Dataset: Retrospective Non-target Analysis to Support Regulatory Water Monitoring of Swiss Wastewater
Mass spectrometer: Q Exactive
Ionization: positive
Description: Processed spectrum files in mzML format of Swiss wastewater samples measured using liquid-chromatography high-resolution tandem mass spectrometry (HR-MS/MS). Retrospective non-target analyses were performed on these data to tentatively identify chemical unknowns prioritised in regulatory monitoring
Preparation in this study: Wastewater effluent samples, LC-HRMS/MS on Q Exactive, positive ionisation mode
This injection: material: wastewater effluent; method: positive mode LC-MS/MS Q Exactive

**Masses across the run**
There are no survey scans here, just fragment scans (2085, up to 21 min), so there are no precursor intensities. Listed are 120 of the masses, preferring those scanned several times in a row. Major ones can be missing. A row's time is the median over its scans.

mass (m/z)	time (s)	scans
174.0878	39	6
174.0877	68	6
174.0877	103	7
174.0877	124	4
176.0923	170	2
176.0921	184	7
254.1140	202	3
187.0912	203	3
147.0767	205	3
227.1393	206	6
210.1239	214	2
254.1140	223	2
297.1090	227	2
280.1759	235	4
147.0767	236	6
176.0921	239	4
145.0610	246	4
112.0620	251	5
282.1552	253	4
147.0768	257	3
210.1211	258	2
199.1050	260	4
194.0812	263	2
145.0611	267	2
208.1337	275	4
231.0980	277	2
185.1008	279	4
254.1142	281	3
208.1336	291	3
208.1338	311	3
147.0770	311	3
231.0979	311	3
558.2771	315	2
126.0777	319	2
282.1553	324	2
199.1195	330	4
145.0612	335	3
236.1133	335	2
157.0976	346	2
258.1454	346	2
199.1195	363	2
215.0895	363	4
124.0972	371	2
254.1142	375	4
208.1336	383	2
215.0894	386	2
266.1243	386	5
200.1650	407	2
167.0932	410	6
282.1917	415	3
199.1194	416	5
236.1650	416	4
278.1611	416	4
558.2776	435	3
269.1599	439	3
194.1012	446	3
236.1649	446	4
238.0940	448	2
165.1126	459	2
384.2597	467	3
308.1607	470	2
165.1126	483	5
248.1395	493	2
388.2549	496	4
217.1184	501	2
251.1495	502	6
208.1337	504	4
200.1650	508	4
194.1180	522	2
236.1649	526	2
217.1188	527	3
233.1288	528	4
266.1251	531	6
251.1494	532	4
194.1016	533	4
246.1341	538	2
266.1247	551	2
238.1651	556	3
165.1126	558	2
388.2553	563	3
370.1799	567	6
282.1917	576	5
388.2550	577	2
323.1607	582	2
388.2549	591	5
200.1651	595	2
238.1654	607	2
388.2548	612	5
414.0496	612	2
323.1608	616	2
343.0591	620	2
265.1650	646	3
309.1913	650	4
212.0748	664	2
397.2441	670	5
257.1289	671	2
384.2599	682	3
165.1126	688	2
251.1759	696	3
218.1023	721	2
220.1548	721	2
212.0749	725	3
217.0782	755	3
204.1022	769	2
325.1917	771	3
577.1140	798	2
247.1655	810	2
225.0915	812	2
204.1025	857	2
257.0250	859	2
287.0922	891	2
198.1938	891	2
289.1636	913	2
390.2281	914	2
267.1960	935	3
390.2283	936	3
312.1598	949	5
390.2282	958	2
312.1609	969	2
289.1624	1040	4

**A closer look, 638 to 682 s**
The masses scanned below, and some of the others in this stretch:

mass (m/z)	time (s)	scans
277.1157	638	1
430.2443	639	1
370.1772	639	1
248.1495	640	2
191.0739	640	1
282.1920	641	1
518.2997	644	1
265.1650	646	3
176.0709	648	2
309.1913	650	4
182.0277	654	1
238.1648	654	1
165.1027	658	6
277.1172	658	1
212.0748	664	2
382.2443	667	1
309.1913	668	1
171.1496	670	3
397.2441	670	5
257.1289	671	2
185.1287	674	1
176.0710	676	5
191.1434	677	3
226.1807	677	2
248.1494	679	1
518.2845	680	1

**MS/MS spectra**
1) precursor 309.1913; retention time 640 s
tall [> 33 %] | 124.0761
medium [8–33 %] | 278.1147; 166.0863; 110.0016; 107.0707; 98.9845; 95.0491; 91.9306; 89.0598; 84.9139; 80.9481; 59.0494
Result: Ion formula C14H29O7+; adduct and structure open. A better scan would help confirm this.

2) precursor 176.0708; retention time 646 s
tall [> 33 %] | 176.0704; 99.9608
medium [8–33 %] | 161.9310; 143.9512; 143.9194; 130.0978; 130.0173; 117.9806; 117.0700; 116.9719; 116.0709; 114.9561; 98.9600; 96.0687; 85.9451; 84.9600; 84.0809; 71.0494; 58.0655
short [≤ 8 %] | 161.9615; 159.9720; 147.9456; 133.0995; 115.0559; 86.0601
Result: Tentative composition C10H10NO2+. A better scan would help confirm this.

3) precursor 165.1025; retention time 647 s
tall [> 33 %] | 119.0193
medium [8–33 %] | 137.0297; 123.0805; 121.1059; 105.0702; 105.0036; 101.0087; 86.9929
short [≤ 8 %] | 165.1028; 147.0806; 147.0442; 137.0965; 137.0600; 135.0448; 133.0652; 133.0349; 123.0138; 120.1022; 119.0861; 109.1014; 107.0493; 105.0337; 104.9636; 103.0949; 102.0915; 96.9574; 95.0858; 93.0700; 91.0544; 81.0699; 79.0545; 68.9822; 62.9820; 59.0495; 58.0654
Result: Tentative composition C9H13N2O+. The call may need more than this one scan. Much of the strong signal is not assigned to this ion.

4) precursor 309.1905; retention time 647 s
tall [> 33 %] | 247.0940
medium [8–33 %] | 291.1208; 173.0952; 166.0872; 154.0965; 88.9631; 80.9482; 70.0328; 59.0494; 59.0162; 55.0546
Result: Tentative composition C14H29O7+. A better scan would help confirm this.

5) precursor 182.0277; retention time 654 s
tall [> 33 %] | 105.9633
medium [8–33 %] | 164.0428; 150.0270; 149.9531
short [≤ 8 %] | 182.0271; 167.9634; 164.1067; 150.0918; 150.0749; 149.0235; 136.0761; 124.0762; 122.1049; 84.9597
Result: Likely calcium adduct ion: CaC2H12N3O2S+. Estimated probability 0.58.

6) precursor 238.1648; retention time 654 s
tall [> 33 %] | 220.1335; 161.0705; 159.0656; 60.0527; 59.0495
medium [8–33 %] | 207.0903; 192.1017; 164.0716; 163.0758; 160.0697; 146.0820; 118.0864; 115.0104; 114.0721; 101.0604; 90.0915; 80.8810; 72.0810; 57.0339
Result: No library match. No formula scored well. Low-mass fragments fit 118.0864 C5H12NO2+, 90.0915 C4H12NO+, 72.0810 C4H10N+, 59.0495 C3H7O+.

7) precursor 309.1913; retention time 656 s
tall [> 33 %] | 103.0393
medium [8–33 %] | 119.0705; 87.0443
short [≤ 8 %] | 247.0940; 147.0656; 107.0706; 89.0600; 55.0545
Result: Likely formula C14H28O7 ([M+H]+, ion C14H29O7+). Estimated probability 0.91.
Candidates for C14H28O7 [M+H]+, with the chance of each: 2-[2-[2-[2-(2-butoxyethoxy)ethoxy]ethoxy]ethoxy]acetic acid, CCCCOCCOCCOCCOCCOCC(=O)O: 0.07; CCCCOC(=O)COCCOCCOCCOCCO: 0.05; CC(C)(C)OC(=O)COCCOCCOCCOCCO: 0.04; something else: 0.84
Annotated peaks: 147.0656 C6H11O4+; 119.0705 C5H11O3+; 107.0706 C4H11O3+; 103.0393 C4H7O3+; 89.0600 C4H9O2+; 87.0443 C4H7O2+

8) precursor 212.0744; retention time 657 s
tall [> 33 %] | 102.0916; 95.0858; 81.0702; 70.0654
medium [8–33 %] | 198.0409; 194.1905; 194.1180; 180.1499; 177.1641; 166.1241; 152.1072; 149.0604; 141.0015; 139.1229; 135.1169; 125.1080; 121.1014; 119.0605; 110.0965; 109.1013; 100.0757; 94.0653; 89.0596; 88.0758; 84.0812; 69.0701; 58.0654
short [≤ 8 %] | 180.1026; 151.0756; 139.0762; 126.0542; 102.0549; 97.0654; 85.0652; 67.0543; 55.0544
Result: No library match. Tentative formulas, best first: C10H14NO2S+, score 0.76. Top candidate: [M+H]+ of C10H13NO2S. If C10H14NO2S+: peaks explained: 180.1026 C10H14NO2+, 152.1072 C9H14NO+, 151.0756 C9H11O2+, 149.0604 C9H9O2+, 141.0015 C6H5O2S+, 139.0762 C8H11O2+, 121.1014 C9H13+, 110.0965 C7H12N+, 109.1013 C8H13+, 102.0549 C4H8NO2+, 100.0757 C5H10NO+, 97.0654 C6H9O+, 95.0858 C7H11+, 94.0653 C6H8N+, 88.0758 C4H10NO+, 85.0652 C5H9O+, 84.0812 C5H10N+, 81.0702 C6H9+, 70.0654 C4H8N+, 69.0701 C5H9+, 67.0543 C5H7+, 58.0654 C3H8N+, 55.0544 C4H7+.

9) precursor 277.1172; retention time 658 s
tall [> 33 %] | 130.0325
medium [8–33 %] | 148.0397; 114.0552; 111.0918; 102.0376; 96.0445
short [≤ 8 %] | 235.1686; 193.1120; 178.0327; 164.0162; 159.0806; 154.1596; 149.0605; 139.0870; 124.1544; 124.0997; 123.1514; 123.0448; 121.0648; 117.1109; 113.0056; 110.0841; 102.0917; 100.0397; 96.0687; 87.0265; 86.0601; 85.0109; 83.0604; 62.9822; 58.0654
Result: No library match. No formula scored well. Low-mass fragments fit 114.0552 C5H8NO2+, 111.0918 C6H11N2+, 96.0445 C5H6NO+, 86.0601 C4H8NO+.

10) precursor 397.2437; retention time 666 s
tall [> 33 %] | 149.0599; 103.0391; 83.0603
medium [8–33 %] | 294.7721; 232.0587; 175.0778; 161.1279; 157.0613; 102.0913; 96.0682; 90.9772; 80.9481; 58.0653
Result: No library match. No formula scored well. Low-mass fragments fit 157.0613 C6H9N2O3+, 103.0391 C4H7O3+, 102.0913 C5H12NO+, 83.0603 C4H7N2+, 58.0653 C3H8N+.

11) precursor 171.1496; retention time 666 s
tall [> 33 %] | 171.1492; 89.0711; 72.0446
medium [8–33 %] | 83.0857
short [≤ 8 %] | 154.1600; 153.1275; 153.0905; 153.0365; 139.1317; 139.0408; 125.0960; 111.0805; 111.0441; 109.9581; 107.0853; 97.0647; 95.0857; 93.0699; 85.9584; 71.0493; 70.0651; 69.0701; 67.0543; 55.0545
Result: Tentatively 3-Cyclohexyl-1,1-dimethylurea, CN(C)C(=O)NC1CCCCC1 (C9H18N2O, [M+H]+). Estimated probability 0.63.
Candidates for C9H18N2O [M+H]+, with the chance of each: 3-Cyclohexyl-1,1-dimethylurea, CN(C)C(=O)NC1CCCCC1: 0.63; something else: 0.37
Annotated peaks: 171.1492 precursor; 111.0805 C7H11O+ (C2H8N2 lost); 93.0699 C7H9+; 89.0711 C3H9N2O+ (C6H10 lost); 83.0857 C6H11+ (C3H8N2O lost); 72.0446 C3H6NO+ (C6H13N lost); 71.0493 C4H7O+; 69.0701 C5H9+

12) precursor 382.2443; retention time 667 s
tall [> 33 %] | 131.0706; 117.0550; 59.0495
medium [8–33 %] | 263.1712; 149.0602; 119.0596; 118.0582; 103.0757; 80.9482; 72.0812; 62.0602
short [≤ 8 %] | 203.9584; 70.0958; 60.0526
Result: Likely formula C17H32O8 ([M+NH4]+, ion C17H36NO8+). Estimated probability 0.94.
Annotated peaks: 149.0602 C9H9O2+; 131.0706 C6H11O3+; 117.0550 C5H9O3+; 103.0757 C5H11O2+; 59.0495 C3H7O+

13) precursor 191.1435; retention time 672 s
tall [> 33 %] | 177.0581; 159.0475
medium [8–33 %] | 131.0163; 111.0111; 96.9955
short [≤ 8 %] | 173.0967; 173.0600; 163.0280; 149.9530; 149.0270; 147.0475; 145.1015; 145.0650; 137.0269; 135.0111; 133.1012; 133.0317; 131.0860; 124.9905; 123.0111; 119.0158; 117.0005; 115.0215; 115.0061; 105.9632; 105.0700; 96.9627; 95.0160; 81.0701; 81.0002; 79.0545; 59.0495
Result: Tentative composition C13H19O+. Much of the strong signal is not assigned to this ion.

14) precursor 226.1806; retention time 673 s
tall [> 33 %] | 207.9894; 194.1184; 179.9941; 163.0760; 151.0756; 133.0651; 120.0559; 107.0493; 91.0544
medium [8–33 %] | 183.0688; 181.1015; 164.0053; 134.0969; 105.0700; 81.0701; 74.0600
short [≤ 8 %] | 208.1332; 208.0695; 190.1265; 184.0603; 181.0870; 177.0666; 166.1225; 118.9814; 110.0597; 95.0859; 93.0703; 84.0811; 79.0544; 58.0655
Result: Tentative composition C13H24NO2+. The call may need more than this one scan. Much of the strong signal is not assigned to this ion.

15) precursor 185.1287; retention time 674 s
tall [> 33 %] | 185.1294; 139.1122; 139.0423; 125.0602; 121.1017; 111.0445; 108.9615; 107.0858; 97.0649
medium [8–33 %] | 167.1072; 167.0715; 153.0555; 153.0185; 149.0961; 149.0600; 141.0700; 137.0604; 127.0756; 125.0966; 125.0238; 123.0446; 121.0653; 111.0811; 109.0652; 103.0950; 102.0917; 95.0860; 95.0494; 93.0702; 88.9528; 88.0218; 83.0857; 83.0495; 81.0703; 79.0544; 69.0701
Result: Tentative composition C9H17N2O2+. The call may need more than this one scan.

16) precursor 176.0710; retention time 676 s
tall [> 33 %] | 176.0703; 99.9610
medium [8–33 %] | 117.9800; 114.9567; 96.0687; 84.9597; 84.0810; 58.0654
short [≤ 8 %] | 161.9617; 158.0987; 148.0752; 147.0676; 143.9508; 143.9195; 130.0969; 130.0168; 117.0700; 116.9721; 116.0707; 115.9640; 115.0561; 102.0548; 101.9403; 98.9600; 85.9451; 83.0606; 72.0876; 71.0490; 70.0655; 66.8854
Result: Tentative composition C10H10NO2+. The call may need more than this one scan.

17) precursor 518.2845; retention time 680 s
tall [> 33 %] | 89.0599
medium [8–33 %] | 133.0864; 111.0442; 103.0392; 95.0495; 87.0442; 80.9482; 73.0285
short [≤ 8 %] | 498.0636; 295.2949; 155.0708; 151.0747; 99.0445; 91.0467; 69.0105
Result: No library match. No formula scored well. Low-mass fragments fit 155.0708 C8H11O3+, 133.0864 C6H13O3+, 111.0442 C6H7O2+, 103.0392 C4H7O3+, 99.0445 C5H7O2+, 95.0495 C6H7O+, 89.0599 C4H9O2+, 87.0442 C4H7O2+, 73.0285 C3H5O2+.

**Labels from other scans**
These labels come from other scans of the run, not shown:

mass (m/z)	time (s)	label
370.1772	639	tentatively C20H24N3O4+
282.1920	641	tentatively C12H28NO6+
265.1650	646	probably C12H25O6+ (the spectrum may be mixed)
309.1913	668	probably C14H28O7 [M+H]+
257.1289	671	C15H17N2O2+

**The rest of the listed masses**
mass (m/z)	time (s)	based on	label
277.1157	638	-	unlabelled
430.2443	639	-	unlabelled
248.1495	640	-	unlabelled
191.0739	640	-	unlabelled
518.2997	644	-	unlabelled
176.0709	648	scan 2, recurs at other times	tentatively C10H10NO2+ (perhaps background, or a peak's tail)
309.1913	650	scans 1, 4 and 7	probably C14H28O7 [M+H]+
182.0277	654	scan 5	probably a calcium adduct ion
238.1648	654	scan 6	unlabelled
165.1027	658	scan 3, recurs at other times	tentatively C9H13N2O+ (the spectrum may be mixed) (perhaps background, or a peak's tail)
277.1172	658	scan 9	unlabelled
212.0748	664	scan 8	unlabelled
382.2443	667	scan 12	probably C17H32O8 [M+NH4]+
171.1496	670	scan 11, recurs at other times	tentatively 3-Cyclohexyl-1,1-dimethylurea, C9H18N2O [M+H]+ (perhaps background, or a peak's tail)
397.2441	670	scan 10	unlabelled
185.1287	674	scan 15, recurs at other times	tentatively C9H17N2O2+ (perhaps background, or a peak's tail)
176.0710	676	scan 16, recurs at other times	tentatively C10H10NO2+ (perhaps background, or a peak's tail)
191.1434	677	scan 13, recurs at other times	tentatively C13H19O+ (the spectrum may be mixed) (perhaps background, or a peak's tail)
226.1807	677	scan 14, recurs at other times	tentatively C13H24NO2+ (the spectrum may be mixed) (perhaps background, or a peak's tail)
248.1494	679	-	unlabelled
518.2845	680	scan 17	unlabelled